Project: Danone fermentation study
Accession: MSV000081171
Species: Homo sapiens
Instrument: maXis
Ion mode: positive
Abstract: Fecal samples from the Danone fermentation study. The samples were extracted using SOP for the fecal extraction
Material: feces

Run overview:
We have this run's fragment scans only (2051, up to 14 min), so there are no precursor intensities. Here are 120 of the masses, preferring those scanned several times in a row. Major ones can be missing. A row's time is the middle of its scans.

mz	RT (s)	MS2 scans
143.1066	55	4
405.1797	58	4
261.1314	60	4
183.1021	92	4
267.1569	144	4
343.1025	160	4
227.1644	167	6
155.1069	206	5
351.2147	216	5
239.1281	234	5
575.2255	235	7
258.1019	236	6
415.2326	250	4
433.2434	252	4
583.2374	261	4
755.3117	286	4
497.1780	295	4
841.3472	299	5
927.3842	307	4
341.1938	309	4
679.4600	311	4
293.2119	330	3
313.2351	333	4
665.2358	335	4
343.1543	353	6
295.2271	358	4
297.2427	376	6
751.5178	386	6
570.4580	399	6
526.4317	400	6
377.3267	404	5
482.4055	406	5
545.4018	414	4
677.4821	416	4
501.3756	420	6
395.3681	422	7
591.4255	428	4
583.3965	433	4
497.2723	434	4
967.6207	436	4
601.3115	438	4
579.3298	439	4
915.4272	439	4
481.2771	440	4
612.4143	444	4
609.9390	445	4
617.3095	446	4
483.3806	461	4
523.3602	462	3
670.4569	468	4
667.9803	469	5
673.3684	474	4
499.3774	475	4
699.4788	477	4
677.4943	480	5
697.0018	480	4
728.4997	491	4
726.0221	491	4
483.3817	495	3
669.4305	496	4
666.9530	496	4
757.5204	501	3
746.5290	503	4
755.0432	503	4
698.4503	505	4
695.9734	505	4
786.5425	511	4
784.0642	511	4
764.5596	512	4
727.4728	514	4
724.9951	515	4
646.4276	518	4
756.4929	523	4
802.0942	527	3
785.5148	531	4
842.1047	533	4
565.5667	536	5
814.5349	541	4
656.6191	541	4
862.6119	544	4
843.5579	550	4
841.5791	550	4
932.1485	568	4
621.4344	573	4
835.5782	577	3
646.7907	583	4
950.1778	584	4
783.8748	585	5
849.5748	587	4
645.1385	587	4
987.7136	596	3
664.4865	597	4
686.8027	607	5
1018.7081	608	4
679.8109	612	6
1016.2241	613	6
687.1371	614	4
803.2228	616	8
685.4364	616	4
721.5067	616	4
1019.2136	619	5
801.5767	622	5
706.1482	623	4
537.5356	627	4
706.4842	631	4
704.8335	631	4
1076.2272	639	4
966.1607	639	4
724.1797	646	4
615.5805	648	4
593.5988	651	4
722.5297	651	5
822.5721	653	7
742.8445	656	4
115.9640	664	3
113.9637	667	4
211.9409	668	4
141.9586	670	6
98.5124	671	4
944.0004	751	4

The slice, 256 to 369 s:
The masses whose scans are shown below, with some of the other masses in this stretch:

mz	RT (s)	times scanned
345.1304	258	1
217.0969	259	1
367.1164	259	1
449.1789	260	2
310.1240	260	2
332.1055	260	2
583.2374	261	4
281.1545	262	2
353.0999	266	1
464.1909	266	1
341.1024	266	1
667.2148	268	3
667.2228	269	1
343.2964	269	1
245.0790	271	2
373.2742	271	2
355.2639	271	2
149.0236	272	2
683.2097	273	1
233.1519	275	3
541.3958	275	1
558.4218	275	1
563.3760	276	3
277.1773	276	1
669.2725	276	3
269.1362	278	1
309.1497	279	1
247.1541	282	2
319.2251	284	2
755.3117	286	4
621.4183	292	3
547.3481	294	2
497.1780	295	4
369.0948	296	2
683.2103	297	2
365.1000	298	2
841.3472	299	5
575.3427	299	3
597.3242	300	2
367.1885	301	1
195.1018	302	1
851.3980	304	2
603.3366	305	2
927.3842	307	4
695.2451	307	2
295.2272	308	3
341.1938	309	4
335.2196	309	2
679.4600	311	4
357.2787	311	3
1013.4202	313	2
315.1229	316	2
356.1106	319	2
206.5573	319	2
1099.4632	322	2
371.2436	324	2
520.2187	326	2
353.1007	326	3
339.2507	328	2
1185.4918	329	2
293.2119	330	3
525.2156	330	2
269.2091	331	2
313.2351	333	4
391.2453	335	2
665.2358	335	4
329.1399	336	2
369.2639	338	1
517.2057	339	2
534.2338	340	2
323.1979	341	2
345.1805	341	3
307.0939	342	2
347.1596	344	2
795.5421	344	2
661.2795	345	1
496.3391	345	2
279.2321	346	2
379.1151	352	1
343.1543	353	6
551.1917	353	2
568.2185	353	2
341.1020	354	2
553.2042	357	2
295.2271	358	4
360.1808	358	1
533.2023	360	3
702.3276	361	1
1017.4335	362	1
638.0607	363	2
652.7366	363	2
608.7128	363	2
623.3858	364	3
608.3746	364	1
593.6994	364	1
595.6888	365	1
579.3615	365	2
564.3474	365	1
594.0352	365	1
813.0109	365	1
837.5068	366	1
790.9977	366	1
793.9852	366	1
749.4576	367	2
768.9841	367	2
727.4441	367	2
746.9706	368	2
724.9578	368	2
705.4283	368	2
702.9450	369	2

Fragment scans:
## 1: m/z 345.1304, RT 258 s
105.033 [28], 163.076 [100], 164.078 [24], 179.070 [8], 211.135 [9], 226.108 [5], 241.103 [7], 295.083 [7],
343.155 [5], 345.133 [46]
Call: Tentative composition C17H22NaO6+.

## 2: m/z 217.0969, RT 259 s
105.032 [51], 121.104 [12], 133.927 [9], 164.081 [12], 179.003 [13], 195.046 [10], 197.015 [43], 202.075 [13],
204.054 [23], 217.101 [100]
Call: Not annotated.

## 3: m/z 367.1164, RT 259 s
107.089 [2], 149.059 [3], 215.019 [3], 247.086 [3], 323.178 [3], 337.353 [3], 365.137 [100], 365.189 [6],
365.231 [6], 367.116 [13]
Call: Tentative composition C19H20NaO6+. This scan alone may not settle the call. Much of the strong signal is not assigned to this ion.

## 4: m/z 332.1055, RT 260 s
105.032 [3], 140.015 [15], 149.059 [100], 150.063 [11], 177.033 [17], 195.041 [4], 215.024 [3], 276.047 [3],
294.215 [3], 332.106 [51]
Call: Tentative composition C18H19ClNO3+. This scan alone may not settle the call.
Peak formulas, by exact mass: 332.106 precursor; 149.059 C9H9O2+

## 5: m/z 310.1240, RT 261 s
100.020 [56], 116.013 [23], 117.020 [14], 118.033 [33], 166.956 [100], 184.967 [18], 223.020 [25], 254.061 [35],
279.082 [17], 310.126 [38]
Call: Precursor loses CH5N to 279.082, C4H8 to 254.061.

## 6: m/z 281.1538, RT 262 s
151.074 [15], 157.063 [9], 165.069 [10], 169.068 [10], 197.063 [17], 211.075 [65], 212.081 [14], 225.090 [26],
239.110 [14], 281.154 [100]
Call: The ion is C19H21O2+.

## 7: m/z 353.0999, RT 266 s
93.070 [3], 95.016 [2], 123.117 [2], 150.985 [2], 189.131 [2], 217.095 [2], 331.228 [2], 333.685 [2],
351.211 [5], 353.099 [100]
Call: Tentative composition C18H18NaO6+. This scan alone may not settle the call.

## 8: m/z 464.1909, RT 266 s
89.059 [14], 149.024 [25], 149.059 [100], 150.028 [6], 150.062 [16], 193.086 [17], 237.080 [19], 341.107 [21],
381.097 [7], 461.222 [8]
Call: C23H30NO9+; most likely C23H26O9 as [M+NH4]+. No structure assigned. Class: Benzene and substituted derivatives. This scan alone may not settle the call.
Ranked candidates for C23H26O9 [M+NH4]+: O=C(OCCOCCOC(=O)c1ccccc1C(=O)OCCOCCO)c1ccccc1 (in silico) (0.20); not listed (0.80)
Peak formulas, by exact mass: 193.086 C11H13O3+; 149.059 C9H9O2+; 149.024 C8H5O3+; 89.059 C4H9O2+

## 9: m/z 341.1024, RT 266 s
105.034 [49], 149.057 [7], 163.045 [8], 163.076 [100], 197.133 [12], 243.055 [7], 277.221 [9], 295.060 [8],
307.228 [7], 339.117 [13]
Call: Tentative composition C19H17O6+.
Peak formulas, by exact mass: 295.060 C17H11O5+ loss of C2H6O; 163.076 C10H11O2+; 105.034 C7H5O+

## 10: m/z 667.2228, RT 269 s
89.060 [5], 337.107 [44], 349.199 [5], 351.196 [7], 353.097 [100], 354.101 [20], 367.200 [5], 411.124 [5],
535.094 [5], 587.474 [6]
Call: Tentative composition C31H39O16+.
Peak formulas, by exact mass: 351.196 C23H27O3+; 349.199 C20H29O5+; 337.107 C20H17O5+; 89.060 C4H9O2+

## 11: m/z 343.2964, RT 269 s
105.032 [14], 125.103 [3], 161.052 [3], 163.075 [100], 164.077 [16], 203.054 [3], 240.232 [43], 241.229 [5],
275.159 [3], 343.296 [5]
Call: Tentative composition C19H39N2O3+. This scan alone may not settle the call.
Peak formulas, by exact mass: 343.296 precursor; 240.232 C15H30NO+; 163.075 C10H11O2+

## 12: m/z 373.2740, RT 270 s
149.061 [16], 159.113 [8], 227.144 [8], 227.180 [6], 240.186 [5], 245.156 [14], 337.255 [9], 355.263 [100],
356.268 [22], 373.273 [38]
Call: C24H37O3+; most likely C24H36O3 as [M+H]+. No structure assigned.
Peak formulas, by exact mass: 373.273 precursor; 355.263 C24H35O2+ loss of H2O; 227.180 C17H23+

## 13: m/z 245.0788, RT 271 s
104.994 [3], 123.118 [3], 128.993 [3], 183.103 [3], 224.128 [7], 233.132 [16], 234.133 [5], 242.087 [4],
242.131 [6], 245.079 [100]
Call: Tentative composition C12H14NaO4+. This scan alone may not settle the call.

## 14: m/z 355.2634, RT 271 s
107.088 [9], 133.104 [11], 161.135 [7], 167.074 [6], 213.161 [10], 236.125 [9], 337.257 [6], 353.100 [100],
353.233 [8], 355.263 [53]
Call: The ion is C24H35O2+. This scan alone may not settle the call. Much of the strong signal is not assigned to this ion.

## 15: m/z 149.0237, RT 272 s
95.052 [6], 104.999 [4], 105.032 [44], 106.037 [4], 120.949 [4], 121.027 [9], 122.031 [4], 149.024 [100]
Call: The ion is C8H5O3+. This scan alone may not settle the call.
Peak formulas, by exact mass: 149.024 precursor; 121.027 C7H5O2+ loss of CO; 105.032 C7H5O+ loss of CO2

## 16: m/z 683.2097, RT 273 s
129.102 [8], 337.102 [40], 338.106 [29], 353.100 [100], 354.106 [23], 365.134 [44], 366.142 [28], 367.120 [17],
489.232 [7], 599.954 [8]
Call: Tentative composition C36H36NaO12+.
Peak formulas, by exact mass: 367.120 C12H24NaO11+; 366.142 C20H23NaO5+•; 365.134 C20H22NaO5+

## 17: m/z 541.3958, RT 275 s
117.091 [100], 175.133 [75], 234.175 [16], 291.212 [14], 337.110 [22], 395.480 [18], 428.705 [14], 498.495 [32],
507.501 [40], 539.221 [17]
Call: The ion is C27H57O10+. This scan alone may not settle the call. Much of the strong signal is not assigned to this ion.

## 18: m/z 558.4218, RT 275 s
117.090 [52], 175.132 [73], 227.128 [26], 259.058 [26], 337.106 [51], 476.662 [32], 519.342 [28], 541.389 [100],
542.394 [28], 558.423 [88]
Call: Tentative composition C27H60NO10+. This scan alone may not settle the call. Much of the strong signal is not assigned to this ion.

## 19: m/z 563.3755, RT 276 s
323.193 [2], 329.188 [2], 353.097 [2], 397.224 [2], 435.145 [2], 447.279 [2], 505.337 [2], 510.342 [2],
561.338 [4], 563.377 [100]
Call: The ion is C27H56NaO10+. This ion alone may not settle the call.

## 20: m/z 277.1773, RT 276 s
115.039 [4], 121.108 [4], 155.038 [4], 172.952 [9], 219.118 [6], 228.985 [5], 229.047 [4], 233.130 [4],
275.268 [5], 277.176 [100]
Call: Tentative composition C15H26NaO3+. This scan alone may not settle the call.

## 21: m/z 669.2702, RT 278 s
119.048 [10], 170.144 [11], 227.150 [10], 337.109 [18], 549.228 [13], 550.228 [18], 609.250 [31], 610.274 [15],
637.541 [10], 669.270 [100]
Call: Tentative composition C30H46NaO15+. This scan alone may not settle the call.

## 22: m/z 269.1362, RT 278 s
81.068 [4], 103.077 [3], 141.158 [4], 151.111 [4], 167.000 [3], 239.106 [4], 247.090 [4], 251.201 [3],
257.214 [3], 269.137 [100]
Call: Tentative composition C12H22NaO5+. This ion alone may not settle the call.

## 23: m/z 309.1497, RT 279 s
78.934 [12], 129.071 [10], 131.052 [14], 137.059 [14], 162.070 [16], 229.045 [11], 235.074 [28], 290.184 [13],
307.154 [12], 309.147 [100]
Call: The ion is C20H21O3+. This scan alone may not settle the call.

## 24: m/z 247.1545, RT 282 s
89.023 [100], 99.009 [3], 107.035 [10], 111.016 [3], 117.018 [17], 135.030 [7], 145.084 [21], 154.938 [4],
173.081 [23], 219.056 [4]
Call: C12H23O5+; most likely C12H22O5 as [M+H]+. No structure assigned. This scan alone may not settle the call.
Ranked candidates for C12H22O5 [M+H]+: dibutyl (s)-malate, CCCCOC(=O)CC(O)C(=O)OCCCC (0.17); butyl 2-(2-butoxy-2-oxoethoxy)acetate, CCCCOC(=O)COCC(=O)OCCCC (0.05); not listed (0.78)
Peak formulas, by exact mass: 173.081 C8H13O4+ loss of C4H10O; 117.018 C4H5O4+; 89.023 C3H5O3+

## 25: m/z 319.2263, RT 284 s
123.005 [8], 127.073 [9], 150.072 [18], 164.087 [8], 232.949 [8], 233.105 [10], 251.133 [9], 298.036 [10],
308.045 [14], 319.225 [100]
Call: The ion is C20H31O3+. This scan alone may not settle the call.

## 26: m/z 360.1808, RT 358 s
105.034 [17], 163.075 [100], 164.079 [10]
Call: [M+NH4]+ of C20H22O5; best candidate, uncertain: Di(propylene glycol) dibenzoate, CC(COCC(C)OC(=O)c1ccccc1)OC(=O)c1ccccc1.
Ranked candidates for C20H22O5 [M+NH4]+: Di(propylene glycol) dibenzoate, CC(COCC(C)OC(=O)c1ccccc1)OC(=O)c1ccccc1 (0.51); 2-(2-benzoyloxypropoxy)propyl benzoate, CC(COC(=O)c1ccccc1)OCC(C)OC(=O)c1ccccc1 (0.14); 2-(1-benzoyloxypropan-2-yloxy)propyl benzoate, CC(COC(=O)c1ccccc1)OC(C)COC(=O)c1ccccc1 (0.06); 3-(3-benzoyloxypropoxy)propyl benzoate, O=C(OCCCOCCCOC(=O)c1ccccc1)c1ccccc1 (0.04); not listed (0.25)
Peak formulas, by exact mass: 163.075 C10H11O2+; 105.034 C7H5O+

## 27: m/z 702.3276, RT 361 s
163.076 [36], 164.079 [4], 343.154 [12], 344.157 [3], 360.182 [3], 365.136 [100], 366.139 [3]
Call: Appears at about the same time as scan 26, and together they fit one molecule, C20H22O5, as [M+NH4]+ there and [2M+NH4]+ here. [2M+NH4]+ of C20H22O5; best candidate, uncertain: Di(propylene glycol) dibenzoate, CC(COCC(C)OC(=O)c1ccccc1)OC(=O)c1ccccc1. This ion alone may not settle the call.
Peak formulas, by exact mass: 365.136 C22H21O5+; 343.154 C20H23O5+; 163.076 C10H11O2+

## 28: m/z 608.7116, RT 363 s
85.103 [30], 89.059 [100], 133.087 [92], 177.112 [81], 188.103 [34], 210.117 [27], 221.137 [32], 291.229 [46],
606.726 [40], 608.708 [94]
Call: Low-mass fragments fit 133.087 C6H13O3+, 89.059 C4H9O2+.

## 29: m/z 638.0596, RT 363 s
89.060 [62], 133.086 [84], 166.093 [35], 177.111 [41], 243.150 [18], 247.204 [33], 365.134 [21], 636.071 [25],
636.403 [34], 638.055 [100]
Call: Low-mass fragments fit 133.086 C6H13O3+, 89.060 C4H9O2+.

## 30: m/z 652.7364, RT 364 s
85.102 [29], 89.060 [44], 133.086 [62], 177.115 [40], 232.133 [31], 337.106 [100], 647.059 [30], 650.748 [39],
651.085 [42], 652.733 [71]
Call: Low-mass fragments fit 133.086 C6H13O3+, 89.060 C4H9O2+, 85.102 C6H13+.

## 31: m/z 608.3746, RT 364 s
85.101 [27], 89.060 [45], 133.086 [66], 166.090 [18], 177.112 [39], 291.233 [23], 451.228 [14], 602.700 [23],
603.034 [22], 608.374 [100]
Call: Low-mass fragments fit 89.060 C4H9O2+, 85.101 C6H13+.

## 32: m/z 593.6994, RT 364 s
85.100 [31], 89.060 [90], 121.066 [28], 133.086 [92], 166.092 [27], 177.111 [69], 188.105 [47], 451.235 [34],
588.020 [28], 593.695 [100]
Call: Low-mass fragments fit 133.086 C6H13O3+, 89.060 C4H9O2+, 85.100 C6H13+.

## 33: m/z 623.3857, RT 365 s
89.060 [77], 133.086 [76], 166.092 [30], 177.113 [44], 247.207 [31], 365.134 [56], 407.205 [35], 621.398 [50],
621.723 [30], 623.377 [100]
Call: Low-mass fragments fit 133.086 C6H13O3+, 89.060 C4H9O2+.

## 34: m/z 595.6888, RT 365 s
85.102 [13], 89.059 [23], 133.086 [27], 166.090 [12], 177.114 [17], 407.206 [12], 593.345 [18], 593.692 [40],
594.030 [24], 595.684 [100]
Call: Low-mass fragments fit 133.086 C6H13O3+, 89.059 C4H9O2+, 85.102 C6H13+.

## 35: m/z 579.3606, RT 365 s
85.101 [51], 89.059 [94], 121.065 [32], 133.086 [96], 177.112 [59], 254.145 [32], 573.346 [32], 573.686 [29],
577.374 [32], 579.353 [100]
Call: Low-mass fragments fit 133.086 C6H13O3+, 121.065 C8H9O+, 89.059 C4H9O2+, 85.101 C6H13+.

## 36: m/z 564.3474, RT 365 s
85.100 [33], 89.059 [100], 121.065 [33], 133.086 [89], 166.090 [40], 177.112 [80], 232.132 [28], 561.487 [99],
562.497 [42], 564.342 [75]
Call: Low-mass fragments fit 121.065 C8H9O+, 89.059 C4H9O2+, 85.100 C6H13+.

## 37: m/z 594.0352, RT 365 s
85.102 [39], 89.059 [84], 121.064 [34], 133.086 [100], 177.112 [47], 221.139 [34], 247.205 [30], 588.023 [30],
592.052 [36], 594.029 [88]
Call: Low-mass fragments fit 133.086 C6H13O3+, 89.059 C4H9O2+, 85.102 C6H13+.

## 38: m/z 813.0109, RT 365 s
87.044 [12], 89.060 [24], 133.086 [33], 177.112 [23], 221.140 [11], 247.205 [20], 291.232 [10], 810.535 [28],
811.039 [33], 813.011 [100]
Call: Low-mass fragments fit 133.086 C6H13O3+, 89.060 C4H9O2+, 87.044 C4H7O2+.

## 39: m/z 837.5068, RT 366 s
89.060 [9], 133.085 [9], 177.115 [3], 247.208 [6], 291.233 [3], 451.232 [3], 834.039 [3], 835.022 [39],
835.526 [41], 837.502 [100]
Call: Low-mass fragments fit 89.060 C4H9O2+.

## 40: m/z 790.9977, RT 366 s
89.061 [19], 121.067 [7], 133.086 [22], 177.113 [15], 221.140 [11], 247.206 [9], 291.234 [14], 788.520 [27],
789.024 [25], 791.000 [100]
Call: Low-mass fragments fit 133.086 C6H13O3+.

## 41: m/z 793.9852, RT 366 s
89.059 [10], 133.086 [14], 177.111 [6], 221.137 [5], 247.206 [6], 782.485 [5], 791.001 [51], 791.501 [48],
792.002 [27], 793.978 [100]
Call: Low-mass fragments fit 133.086 C6H13O3+, 89.059 C4H9O2+.

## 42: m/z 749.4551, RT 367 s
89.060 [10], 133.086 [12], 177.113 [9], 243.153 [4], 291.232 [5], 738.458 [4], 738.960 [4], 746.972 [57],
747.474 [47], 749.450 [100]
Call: Low-mass fragments fit 133.086 C6H13O3+, 89.060 C4H9O2+.

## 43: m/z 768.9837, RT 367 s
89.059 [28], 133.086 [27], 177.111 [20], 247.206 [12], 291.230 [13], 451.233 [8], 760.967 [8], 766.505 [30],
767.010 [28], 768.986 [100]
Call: Low-mass fragments fit 133.086 C6H13O3+, 89.059 C4H9O2+.

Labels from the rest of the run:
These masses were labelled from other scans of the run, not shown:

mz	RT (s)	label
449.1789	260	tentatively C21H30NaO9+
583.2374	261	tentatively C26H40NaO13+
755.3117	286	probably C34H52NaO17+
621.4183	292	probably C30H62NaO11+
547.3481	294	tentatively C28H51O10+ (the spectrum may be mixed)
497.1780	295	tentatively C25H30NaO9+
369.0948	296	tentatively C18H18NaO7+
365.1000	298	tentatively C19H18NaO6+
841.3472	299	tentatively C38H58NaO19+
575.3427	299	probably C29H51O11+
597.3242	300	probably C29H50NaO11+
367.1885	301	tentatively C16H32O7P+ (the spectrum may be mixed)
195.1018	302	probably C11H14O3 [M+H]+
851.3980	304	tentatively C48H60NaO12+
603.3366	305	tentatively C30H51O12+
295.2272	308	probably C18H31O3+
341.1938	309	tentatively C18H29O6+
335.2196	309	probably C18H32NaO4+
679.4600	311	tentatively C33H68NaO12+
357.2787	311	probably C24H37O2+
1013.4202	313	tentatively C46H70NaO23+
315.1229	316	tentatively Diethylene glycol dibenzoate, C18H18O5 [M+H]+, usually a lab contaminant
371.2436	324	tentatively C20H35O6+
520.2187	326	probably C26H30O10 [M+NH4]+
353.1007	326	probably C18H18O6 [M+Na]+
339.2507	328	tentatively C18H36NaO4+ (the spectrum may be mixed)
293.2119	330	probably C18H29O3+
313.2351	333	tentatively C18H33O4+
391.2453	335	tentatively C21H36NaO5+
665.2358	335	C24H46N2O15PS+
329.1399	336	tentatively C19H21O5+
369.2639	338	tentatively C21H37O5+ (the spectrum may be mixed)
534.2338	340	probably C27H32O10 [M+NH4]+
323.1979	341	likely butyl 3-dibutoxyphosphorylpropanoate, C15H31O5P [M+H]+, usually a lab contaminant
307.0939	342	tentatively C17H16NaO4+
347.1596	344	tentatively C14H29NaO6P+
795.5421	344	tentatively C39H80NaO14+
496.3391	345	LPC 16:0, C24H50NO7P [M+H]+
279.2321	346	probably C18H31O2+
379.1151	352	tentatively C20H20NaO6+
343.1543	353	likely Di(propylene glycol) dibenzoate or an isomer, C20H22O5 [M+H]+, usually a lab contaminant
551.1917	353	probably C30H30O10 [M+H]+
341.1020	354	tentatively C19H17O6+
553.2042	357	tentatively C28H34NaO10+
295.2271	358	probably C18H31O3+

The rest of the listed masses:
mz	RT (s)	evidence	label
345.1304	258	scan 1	tentatively C17H22NaO6+
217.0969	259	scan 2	unknown
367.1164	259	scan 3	tentatively C19H20NaO6+ (the spectrum may be mixed)
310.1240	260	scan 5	unknown
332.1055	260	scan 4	tentatively C18H19ClNO3+
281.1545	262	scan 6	probably C19H21O2+
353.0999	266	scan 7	tentatively C18H18NaO6+
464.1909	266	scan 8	probably C23H26O9 [M+NH4]+
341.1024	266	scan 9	tentatively C19H17O6+
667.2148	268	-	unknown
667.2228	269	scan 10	tentatively C31H39O16+
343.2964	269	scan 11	tentatively C19H39N2O3+
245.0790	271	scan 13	tentatively C12H14NaO4+
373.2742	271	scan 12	probably C24H36O3 [M+H]+
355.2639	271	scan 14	probably C24H35O2+ (the spectrum may be mixed)
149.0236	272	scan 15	probably C8H5O3+
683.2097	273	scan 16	tentatively C36H36NaO12+
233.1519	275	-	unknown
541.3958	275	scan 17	probably C27H57O10+ (the spectrum may be mixed)
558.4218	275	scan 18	tentatively C27H60NO10+ (the spectrum may be mixed)
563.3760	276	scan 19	probably C27H56NaO10+
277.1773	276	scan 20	tentatively C15H26NaO3+
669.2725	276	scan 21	tentatively C30H46NaO15+
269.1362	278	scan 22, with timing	probably [M+Na]+ of the molecule that gives 247.1541 (C12H22O5)
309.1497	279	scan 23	probably C20H21O3+
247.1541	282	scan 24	probably C12H22O5 [M+H]+
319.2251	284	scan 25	probably C20H31O3+
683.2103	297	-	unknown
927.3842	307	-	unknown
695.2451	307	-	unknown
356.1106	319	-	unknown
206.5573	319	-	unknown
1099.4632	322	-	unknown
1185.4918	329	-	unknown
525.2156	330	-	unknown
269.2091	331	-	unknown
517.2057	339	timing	probably [M+H]+ of the molecule that gives 534.2338 (C27H32O10)
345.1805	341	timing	probably [M+Na]+ of the molecule that gives 323.1979 (likely butyl 3-dibutoxyphosphorylpropanoate), usually a lab contaminant
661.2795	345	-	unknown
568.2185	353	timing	probably [M+NH4]+ of the molecule that gives 551.1917 (C30H30O10)
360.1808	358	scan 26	tentatively Di(propylene glycol) dibenzoate, C20H22O5 [M+NH4]+, usually a lab contaminant
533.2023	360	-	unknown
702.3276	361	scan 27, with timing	probably [2M+NH4]+ of the molecule that gives 360.1808 (tentatively Di(propylene glycol) dibenzoate), usually a lab contaminant
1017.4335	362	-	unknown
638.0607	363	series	likely an ethoxylated polymer, one of a series 44.026 Da apart in neutral mass
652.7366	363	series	likely an ethoxylated polymer, one of a series 44.026 Da apart in neutral mass
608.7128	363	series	likely an ethoxylated polymer, one of a series 44.026 Da apart in neutral mass
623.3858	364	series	likely an ethoxylated polymer, one of a series 44.026 Da apart in neutral mass
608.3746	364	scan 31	unknown
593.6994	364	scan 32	unknown
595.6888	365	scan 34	unknown
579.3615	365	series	likely an ethoxylated polymer, one of a series 44.026 Da apart in neutral mass
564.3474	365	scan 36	unknown
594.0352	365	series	likely an ethoxylated polymer, one of a series 44.026 Da apart in neutral mass
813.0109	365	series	likely an ethoxylated polymer, one of a series 44.026 Da apart in neutral mass
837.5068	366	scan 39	unknown
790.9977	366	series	likely an ethoxylated polymer, one of a series 44.026 Da apart in neutral mass
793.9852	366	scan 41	unknown
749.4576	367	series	likely an ethoxylated polymer, one of a series 44.026 Da apart in neutral mass
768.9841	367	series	likely an ethoxylated polymer, one of a series 44.026 Da apart in neutral mass
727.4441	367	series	likely an ethoxylated polymer, one of a series 44.026 Da apart in neutral mass
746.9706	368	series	likely an ethoxylated polymer, one of a series 44.026 Da apart in neutral mass
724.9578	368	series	likely an ethoxylated polymer, one of a series 44.026 Da apart in neutral mass
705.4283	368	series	likely an ethoxylated polymer, one of a series 44.026 Da apart in neutral mass
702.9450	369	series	likely an ethoxylated polymer, one of a series 44.026 Da apart in neutral mass

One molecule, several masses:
- At 282 s, 2 masses probably come from one molecule, C12H22O5: 247.1541 [M+H]+ and 269.1362 [M+Na]+.
- At 340 s, 2 masses probably come from one molecule, C27H32O10: 534.2338 [M+NH4]+ and 517.2057 [M+H]+.
- At 341 s, 2 masses probably come from one molecule, likely butyl 3-dibutoxyphosphorylpropanoate (C15H31O5P), usually a lab contaminant: 323.1979 [M+H]+ and 345.1805 [M+Na]+.
- At 353 s, 2 masses probably come from one molecule, C30H30O10: 551.1917 [M+H]+ and 568.2185 [M+NH4]+.
- At 358 s, 2 masses probably come from one molecule, tentatively Di(propylene glycol) dibenzoate (C20H22O5), usually a lab contaminant: 360.1808 [M+NH4]+ and 702.3276 [2M+NH4]+.